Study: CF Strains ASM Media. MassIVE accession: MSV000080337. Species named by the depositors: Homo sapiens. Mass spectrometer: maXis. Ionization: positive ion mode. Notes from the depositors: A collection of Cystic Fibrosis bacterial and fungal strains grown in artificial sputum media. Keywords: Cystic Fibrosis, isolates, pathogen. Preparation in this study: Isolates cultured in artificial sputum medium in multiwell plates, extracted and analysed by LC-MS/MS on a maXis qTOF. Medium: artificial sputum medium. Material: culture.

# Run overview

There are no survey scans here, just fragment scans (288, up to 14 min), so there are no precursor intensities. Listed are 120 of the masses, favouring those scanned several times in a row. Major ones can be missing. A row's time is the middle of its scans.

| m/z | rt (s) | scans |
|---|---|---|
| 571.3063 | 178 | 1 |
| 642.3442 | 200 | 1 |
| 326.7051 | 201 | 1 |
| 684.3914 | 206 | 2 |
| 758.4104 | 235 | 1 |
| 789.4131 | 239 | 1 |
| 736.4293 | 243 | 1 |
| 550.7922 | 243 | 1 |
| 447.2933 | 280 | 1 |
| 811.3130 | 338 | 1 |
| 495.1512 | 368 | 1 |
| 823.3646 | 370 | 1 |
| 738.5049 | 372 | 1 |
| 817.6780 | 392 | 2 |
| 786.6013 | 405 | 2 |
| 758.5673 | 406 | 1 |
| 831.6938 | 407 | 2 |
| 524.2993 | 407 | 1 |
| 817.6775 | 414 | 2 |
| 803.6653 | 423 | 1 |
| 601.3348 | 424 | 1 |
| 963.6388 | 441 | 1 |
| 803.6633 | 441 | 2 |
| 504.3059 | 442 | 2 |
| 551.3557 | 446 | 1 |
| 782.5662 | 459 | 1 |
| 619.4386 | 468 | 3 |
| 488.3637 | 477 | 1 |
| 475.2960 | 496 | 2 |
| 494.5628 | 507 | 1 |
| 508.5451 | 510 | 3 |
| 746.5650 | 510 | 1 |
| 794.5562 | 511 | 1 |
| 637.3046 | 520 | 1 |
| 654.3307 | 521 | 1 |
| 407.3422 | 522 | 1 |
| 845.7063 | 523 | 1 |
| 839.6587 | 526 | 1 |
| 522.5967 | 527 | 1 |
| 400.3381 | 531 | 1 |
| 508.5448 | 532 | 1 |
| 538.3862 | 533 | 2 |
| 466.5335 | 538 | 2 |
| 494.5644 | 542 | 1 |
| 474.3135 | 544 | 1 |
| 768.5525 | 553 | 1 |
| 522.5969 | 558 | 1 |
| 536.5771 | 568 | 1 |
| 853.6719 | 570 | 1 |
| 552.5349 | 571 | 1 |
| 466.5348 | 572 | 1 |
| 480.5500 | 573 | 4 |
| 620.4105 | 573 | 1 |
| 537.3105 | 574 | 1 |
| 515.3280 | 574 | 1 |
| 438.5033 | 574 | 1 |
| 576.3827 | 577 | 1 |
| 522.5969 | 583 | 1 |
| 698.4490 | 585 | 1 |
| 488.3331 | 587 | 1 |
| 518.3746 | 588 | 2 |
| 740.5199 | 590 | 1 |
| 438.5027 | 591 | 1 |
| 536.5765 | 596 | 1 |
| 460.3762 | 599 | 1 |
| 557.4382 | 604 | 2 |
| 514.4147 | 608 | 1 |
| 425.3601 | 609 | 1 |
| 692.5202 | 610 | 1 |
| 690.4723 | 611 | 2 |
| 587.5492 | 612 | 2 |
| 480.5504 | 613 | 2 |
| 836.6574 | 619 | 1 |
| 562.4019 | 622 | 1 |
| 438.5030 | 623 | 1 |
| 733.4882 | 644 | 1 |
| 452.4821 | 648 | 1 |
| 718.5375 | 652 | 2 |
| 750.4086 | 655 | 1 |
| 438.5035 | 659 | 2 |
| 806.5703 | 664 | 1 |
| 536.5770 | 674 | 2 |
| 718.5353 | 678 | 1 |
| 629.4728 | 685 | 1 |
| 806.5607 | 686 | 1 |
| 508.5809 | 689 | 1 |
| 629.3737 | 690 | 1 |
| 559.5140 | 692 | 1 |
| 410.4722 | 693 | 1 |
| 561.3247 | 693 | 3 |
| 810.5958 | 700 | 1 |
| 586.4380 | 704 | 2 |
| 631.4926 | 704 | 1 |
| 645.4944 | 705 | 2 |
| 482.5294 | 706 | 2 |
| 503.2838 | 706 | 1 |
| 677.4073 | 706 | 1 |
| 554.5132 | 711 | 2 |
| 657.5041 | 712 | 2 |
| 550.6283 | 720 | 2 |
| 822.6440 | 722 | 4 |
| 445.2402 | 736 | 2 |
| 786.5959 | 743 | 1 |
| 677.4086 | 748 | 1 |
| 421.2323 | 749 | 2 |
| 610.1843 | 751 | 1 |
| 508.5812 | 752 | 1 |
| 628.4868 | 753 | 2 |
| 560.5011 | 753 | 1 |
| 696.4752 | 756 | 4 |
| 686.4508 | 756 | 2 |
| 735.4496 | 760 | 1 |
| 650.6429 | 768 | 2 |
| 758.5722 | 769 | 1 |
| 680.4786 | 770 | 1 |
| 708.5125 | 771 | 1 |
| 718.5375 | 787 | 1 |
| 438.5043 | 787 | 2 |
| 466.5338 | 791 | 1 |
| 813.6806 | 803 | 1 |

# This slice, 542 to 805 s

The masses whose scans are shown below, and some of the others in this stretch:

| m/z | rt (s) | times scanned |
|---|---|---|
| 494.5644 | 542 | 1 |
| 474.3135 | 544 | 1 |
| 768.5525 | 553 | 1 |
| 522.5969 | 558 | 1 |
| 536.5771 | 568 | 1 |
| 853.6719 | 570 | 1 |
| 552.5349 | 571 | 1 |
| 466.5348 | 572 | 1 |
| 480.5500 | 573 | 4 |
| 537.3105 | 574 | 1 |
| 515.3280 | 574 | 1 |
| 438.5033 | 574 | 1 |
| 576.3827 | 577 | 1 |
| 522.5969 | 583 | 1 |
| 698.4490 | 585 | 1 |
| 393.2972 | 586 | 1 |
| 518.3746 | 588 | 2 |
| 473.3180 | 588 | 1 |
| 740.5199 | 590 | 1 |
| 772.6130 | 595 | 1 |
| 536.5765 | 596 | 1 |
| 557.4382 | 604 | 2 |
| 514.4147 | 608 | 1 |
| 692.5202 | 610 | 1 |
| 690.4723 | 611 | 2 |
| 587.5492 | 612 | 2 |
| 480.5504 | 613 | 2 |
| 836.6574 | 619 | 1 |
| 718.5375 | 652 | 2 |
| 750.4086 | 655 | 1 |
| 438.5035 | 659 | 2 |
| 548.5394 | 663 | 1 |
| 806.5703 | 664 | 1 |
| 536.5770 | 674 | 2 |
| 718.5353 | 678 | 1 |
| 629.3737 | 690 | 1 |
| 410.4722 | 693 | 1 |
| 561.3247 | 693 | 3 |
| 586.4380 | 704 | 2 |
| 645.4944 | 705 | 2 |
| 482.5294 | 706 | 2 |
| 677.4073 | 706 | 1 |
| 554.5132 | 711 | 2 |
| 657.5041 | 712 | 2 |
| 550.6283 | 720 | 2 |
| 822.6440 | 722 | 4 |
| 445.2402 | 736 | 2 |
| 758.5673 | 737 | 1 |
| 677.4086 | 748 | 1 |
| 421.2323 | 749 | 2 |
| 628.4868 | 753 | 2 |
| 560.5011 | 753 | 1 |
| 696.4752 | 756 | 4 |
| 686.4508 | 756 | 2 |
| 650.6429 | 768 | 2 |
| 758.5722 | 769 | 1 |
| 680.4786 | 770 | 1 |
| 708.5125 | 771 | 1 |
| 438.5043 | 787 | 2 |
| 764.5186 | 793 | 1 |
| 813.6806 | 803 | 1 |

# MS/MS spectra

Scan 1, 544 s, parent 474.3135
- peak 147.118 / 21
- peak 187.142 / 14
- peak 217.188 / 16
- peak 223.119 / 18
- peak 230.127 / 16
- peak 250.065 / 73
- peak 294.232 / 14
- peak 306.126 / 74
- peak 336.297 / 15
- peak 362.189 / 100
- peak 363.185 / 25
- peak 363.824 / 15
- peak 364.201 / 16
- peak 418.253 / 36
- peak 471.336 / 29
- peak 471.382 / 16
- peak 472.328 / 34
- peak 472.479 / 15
Neutral losses: C4H8 to 418.253. Low-mass fragments fit 147.118 C11H15+. No confident formula. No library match.

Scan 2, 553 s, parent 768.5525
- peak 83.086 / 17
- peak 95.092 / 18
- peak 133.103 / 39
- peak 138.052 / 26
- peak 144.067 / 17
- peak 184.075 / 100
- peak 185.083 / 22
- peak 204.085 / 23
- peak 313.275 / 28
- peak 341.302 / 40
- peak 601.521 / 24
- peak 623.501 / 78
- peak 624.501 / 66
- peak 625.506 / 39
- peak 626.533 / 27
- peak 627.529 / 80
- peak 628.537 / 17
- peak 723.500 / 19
Tentative composition C43H79NO8P+. Estimated probability 0.75. Class: Glycerophospholipids.
Peak assignments:
- 723.500 C41H72O8P+ (loss of C2H7N)
- 601.521 C39H69O4+ (loss of C4H10NO4P)
- 341.302 C21H41O3+
- 313.275 C19H37O3+
- 144.067 C6H10NO3+
- 83.086 C6H11+

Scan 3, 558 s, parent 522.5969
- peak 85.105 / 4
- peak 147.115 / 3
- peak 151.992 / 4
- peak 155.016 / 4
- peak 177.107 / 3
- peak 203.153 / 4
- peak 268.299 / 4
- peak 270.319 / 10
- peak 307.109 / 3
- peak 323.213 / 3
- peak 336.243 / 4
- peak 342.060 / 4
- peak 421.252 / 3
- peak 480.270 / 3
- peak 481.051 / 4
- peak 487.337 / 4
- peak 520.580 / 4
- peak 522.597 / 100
Tentative composition C36H76N+.

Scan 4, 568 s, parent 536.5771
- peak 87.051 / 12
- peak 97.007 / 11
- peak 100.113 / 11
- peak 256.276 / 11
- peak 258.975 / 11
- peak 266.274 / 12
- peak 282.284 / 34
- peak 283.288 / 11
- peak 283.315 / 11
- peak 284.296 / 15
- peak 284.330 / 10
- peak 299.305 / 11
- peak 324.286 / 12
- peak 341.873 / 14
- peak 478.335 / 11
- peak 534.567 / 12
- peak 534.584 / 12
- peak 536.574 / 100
Low-mass fragments fit 100.113 C6H14N+. No confident formula. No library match.

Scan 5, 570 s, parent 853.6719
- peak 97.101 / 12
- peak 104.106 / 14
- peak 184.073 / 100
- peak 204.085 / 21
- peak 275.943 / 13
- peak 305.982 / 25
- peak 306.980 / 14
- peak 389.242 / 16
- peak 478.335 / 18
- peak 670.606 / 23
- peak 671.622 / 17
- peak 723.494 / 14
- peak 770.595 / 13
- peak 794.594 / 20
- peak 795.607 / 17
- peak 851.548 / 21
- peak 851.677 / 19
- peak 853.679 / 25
Neutral losses: C3H9N to 794.594. Low-mass fragments fit 104.106 C5H14NO+, 97.101 C7H13+. No confident formula. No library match.

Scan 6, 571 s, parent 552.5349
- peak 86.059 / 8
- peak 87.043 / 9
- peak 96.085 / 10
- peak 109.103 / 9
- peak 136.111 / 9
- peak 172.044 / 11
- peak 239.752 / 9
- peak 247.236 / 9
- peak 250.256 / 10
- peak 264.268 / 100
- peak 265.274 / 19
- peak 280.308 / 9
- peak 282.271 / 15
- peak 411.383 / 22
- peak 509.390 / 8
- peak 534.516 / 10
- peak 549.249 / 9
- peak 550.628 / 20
Ion C35H70NO3+, likely [M+H]+ of C35H69NO3; structure open. Estimated probability 0.74. Class: Sphingolipids.
Peak assignments:
- 411.383 C26H51O3+ (loss of C9H19N)
- 264.268 C18H34N+
- 87.043 C4H7O2+
- 86.059 C4H8NO+

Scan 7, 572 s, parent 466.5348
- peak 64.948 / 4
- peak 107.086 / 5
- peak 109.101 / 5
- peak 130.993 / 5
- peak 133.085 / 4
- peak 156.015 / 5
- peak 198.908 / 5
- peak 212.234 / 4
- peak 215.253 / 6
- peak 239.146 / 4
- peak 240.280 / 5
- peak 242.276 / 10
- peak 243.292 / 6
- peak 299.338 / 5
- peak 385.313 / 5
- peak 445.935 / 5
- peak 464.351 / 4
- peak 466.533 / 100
Tentative composition C32H68N+. This scan alone may not settle the call.

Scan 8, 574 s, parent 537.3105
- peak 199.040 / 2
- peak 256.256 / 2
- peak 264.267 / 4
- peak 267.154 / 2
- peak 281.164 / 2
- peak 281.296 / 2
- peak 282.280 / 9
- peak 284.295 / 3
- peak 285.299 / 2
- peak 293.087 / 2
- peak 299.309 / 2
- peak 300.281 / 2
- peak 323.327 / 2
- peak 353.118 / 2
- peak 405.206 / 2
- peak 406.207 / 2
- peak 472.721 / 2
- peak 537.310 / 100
Tentative composition C31H47NaO4P+. This ion alone may not settle the call.

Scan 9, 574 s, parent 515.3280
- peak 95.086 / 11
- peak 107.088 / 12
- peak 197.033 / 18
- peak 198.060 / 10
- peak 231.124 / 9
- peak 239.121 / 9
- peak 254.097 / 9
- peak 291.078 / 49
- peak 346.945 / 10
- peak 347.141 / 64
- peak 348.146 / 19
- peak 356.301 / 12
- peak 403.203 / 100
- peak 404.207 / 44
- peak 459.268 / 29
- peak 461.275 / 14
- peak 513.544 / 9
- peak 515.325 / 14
Ion C31H48O4P+, likely [M+H]+ of C31H47O4P; structure open. Estimated probability 0.83.
Candidates for C31H47O4P [M+H]+, with the chance of each:
- 6% CC(=O)CP(=O)(Oc1ccc(C(C)(C)C)cc1C(C)(C)C)Oc1ccc(C(C)(C)C)cc1C(C)(C)C (in silico)
- 6% CC(C)(C)c1cc2c(c(C(C)(C)C)c1)OP(=O)(O)Oc1c(cc(C(C)(C)C)cc1C(C)(C)C)CCC2
- 88% none of these
Peak assignments:
- 515.325 precursor
- 459.268 C27H40O4P+ (loss of C4H8)
- 403.203 C23H32O4P+ (loss of C8H16)
- 347.141 C19H24O4P+ (loss of C12H24)
- 291.078 C15H16O4P+
- 95.086 C7H11+

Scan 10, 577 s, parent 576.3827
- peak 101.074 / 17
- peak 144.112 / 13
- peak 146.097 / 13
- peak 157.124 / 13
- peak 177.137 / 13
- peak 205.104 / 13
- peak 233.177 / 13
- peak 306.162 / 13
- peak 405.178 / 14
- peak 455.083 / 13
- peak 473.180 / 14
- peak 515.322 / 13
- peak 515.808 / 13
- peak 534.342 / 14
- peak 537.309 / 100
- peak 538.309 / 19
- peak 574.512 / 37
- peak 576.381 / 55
Low-mass fragments fit 146.097 C10H12N+, 144.112 C6H14N3O+. No confident formula. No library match.

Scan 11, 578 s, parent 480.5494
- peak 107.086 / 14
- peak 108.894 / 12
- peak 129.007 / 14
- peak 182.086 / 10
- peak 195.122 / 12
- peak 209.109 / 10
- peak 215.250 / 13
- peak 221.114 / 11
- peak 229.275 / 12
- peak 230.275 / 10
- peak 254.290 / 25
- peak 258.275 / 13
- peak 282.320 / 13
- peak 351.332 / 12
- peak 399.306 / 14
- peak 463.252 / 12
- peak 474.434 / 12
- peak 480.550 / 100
Tentative composition C33H70N+. This scan alone may not settle the call. Much of the strong signal is not assigned to this ion.

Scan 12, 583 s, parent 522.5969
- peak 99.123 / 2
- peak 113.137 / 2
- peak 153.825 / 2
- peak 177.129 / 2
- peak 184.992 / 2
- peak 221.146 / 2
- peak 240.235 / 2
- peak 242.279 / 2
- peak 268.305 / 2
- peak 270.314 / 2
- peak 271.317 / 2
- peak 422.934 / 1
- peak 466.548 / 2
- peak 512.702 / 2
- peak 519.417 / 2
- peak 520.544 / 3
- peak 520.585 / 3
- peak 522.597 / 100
Tentative composition C36H76N+.

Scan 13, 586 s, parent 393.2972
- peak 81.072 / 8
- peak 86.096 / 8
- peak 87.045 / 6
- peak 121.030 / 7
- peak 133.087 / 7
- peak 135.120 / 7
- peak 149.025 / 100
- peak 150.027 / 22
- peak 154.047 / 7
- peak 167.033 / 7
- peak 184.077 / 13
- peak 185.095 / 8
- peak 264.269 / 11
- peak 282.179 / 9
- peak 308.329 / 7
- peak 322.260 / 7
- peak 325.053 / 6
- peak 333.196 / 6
Tentative composition C22H42NaO4+. This scan alone may not settle the call. Much of the strong signal is not assigned to this ion.

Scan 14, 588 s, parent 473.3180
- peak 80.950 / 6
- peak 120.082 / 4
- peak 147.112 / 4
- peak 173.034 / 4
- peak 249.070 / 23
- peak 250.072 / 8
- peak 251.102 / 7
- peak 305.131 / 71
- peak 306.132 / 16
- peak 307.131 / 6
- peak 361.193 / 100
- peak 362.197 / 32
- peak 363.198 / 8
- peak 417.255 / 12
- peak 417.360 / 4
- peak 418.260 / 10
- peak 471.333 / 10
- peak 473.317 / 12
Ion C29H46O3P+, likely [M+H]+ of C29H45O3P; structure open. Estimated probability 0.90. Class: Benzene and substituted derivatives.
Candidates for C29H45O3P [M+H]+, with the chance of each:
- 25% CC(C)(C)c1ccc(OP(C)(=O)Oc2ccc(C(C)(C)C)cc2C(C)(C)C)c(C(C)(C)C)c1
- 14% bis(2,4-ditert-butylphenyl) methyl phosphite, COP(Oc1ccc(C(C)(C)C)cc1C(C)(C)C)Oc1ccc(C(C)(C)C)cc1C(C)(C)C
- 11% Cc1cc(C(C)(C)C)c(OP(O)Oc2ccc(C(C)(C)C)cc2C(C)(C)C)c(C(C)(C)C)c1
- 50% none of these
Peak assignments:
- 473.317 precursor
- 417.255 C25H38O3P+ (loss of C4H8)
- 361.193 C21H30O3P+ (loss of C8H16)
- 305.131 C17H22O3P+ (loss of C12H24)

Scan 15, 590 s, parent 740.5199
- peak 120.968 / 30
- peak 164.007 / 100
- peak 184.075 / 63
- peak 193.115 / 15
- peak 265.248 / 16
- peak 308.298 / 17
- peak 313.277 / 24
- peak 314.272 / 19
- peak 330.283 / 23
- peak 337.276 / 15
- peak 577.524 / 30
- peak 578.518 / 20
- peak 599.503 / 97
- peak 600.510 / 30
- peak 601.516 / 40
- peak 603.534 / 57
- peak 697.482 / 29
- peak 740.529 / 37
Tentative composition C39H76NNaO8P+. Estimated probability 0.74. Class: Glycerophospholipids.
Peak assignments:
- 740.529 precursor
- 697.482 C37H71NaO8P+ (loss of C2H5N)
- 603.534 C37H72NaO4+ (loss of C2H4NO4P)
- 601.516 C37H70NaO4+ (loss of C2H6NO4P)
- 599.503 C37H68NaO4+ (loss of C2H8NO4P)
- 577.524 C37H69O4+ (loss of C2H7NNaO4P)
- 265.248 C16H34NaO+
- 164.007 C2H8NNaO4P+
- 120.968 C2H2O4P+

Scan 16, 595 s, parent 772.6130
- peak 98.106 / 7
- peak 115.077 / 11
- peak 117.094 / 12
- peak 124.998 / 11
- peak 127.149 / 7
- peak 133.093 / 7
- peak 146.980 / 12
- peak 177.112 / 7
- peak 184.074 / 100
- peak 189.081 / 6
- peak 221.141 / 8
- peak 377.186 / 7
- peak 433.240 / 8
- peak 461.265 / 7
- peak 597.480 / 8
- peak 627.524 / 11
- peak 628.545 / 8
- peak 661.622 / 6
Low-mass fragments fit 127.149 C9H19+. No confident formula. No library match.

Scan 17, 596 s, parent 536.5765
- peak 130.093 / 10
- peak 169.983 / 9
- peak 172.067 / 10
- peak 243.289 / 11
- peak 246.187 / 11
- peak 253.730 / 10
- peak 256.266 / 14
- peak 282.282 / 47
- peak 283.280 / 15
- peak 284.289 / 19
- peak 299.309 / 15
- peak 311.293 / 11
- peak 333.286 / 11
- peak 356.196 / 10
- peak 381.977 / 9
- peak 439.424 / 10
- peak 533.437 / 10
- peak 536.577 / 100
Tentative composition C36H74NO+.

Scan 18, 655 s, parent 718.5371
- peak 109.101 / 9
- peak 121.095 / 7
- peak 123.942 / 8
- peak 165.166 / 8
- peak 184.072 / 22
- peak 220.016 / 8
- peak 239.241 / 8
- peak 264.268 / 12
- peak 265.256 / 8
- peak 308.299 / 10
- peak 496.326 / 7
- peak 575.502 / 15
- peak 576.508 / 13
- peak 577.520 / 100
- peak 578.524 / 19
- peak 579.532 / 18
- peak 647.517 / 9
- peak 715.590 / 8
Composition C39H77NO8P+; not identified further. Estimated probability 1.00. Class: Glycerophospholipids.
Peak assignments:
- 579.532 C37H71O4+ (loss of C2H6NO4P)
- 577.520 C37H69O4+ (loss of C2H8NO4P)
- 576.508 C33H71NO4P+ (loss of C6H6O4)
- 575.502 C37H67O4+
- 264.268 C18H34N+
- 220.016 C10H7NO3P+
- 184.072 C5H15NO4P+
- 109.101 C8H13+

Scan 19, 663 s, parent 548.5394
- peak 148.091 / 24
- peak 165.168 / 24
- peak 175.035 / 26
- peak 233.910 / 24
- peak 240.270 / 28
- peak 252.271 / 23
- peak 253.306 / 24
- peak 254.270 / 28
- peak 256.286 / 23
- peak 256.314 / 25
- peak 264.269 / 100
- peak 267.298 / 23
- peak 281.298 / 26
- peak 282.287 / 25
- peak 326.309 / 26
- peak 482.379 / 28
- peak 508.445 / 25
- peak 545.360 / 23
Level 3: Cer 18:1;O2/18:0 | C36H71NO3 | [M+H-H2O]+.
Peak assignments:
- 264.269 C18H34N+
- 252.271 C17H34N+
- 240.270 C16H34N+

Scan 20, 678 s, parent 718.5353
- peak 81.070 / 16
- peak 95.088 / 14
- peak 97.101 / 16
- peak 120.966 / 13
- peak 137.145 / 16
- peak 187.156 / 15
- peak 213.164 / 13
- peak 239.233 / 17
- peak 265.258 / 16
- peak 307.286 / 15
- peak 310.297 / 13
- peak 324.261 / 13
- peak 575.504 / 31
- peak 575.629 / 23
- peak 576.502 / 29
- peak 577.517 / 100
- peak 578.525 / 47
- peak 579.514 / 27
Lipid: PE 34:1 (C39H76NO8P, [M+H]+).
Peak assignments:
- 578.525 C33H73NO4P+ (loss of C6H4O4)
- 577.517 C37H69O4+ (loss of C2H8NO4P)
- 576.502 C36H66NO4+
- 575.504 C37H67O4+
- 213.164 C16H21+
- 97.101 C7H13+
- 81.070 C6H9+

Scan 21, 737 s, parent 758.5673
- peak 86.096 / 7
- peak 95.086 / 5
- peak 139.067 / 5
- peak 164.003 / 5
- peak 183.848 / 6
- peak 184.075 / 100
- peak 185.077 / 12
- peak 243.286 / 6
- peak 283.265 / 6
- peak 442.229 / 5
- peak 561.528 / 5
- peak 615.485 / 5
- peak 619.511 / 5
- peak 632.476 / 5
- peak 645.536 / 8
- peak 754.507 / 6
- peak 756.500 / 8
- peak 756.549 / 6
[M+H]+ of PC 34:2, C42H80NO8P (rule-based lipid annotation). Only the total of carbons and double bonds is known.
Peak assignments:
- 645.536 C41H74O3P+
- 283.265 C18H35O2+
- 95.086 C7H11+
- 86.096 C5H12N+

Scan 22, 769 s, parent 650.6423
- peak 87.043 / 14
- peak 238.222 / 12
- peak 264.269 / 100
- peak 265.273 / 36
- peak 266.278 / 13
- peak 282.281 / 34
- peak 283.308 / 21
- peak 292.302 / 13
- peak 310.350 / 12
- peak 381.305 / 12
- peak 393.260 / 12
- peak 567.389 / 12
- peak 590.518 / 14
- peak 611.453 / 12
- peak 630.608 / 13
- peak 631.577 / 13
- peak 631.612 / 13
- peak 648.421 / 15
[M+H]+ of Cer 18:1;O2/24:0, C42H83NO3 (rule-based lipid annotation).
Peak assignments:
- 292.302 C20H38N+
- 282.281 C18H36NO+
- 264.269 C18H34N+
- 87.043 C4H7O2+

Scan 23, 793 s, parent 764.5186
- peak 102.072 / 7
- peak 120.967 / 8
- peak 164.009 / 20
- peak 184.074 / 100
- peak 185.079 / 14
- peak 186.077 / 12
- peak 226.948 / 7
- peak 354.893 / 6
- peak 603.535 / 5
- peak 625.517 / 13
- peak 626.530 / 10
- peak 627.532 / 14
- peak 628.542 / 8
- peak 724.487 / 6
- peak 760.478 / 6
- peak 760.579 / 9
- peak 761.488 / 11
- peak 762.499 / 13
Tentative composition C43H75NO8P+. Estimated probability 0.74. Class: Glycerophospholipids.
Peak assignments:
- 724.487 C40H71NO8P+ (loss of C3H4)
- 627.532 C41H71O4+ (loss of C2H4NO4P)
- 625.517 C41H69O4+ (loss of C2H6NO4P)
- 603.535 C39H71O4+ (loss of C4H4NO4P)
- 120.967 C2H2O4P+

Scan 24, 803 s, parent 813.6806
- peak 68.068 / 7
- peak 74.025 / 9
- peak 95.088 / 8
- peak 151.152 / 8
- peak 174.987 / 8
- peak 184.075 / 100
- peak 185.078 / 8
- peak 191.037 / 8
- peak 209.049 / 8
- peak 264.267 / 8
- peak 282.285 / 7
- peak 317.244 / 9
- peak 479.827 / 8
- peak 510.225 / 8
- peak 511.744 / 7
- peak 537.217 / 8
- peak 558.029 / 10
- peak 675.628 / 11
SM 42:2;O2, C47H93N2O6P, [M+H]+; sphingomyelin by its class-specific fragments. Sum composition; the individual chains are not resolved.
Peak assignments:
- 264.267 C18H34N+
- 74.025 C2H4NO2+

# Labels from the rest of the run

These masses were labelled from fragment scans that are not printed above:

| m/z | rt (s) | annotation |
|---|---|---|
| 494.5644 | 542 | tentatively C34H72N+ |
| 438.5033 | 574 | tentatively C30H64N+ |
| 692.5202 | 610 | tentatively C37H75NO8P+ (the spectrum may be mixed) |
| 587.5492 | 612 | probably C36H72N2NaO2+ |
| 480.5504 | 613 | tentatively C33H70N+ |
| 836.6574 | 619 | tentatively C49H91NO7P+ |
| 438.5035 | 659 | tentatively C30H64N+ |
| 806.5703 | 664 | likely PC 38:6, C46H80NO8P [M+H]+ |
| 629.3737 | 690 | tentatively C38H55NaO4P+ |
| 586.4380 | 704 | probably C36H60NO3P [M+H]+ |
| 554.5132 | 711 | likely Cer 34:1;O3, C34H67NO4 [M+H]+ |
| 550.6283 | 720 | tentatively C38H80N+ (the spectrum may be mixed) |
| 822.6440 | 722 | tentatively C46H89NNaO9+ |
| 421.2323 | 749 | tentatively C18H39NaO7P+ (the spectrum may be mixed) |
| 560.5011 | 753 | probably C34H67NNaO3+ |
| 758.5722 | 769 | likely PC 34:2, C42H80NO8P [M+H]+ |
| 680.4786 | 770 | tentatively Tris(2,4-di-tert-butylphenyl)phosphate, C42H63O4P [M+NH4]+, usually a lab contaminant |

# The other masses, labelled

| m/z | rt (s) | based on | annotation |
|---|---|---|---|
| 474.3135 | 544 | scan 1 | unknown |
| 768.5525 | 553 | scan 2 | tentatively C43H79NO8P+ |
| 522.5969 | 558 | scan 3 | tentatively C36H76N+ |
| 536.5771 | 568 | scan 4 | unknown |
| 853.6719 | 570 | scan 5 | unknown |
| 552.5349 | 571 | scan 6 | probably C35H69NO3 [M+H]+ |
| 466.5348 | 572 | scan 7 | tentatively C32H68N+ |
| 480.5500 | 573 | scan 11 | tentatively C33H70N+ (the spectrum may be mixed) |
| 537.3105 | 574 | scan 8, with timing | probably [M+Na]+ of the molecule that gives 515.3280 (C31H47O4P) |
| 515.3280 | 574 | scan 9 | probably C31H47O4P [M+H]+ |
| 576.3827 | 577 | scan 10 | unknown |
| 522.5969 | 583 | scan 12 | tentatively C36H76N+ |
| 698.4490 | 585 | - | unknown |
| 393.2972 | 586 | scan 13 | tentatively C22H42NaO4+ (the spectrum may be mixed) |
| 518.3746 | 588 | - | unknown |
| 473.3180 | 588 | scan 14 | probably C29H45O3P [M+H]+ |
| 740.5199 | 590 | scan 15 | tentatively C39H76NNaO8P+ |
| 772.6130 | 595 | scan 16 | unknown |
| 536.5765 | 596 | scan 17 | tentatively C36H74NO+ |
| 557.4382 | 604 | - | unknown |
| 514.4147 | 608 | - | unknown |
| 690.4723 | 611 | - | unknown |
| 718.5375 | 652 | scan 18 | C39H77NO8P+ |
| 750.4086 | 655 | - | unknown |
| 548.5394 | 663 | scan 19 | Cer 18:1;O2/18:0, C36H71NO3 [M+H-H2O]+ |
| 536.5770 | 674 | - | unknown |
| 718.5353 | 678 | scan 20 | PE 34:1, C39H76NO8P [M+H]+ |
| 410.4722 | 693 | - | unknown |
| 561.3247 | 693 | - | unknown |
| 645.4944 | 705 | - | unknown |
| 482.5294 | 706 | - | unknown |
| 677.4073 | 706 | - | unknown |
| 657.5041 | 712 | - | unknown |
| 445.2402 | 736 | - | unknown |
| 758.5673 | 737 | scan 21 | PC 34:2, C42H80NO8P [M+H]+ |
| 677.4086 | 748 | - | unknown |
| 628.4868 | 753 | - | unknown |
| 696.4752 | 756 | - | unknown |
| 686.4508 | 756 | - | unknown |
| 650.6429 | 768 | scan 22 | Cer 18:1;O2/24:0, C42H83NO3 [M+H]+ |
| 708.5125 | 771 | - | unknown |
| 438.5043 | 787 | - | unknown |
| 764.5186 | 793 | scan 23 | tentatively C43H75NO8P+ |
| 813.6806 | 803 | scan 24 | SM 42:2;O2, C47H93N2O6P [M+H]+ |

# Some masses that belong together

- At 574 s, 2 masses probably come from one molecule, C31H47O4P: 515.3280 [M+H]+ and 537.3105 [M+Na]+.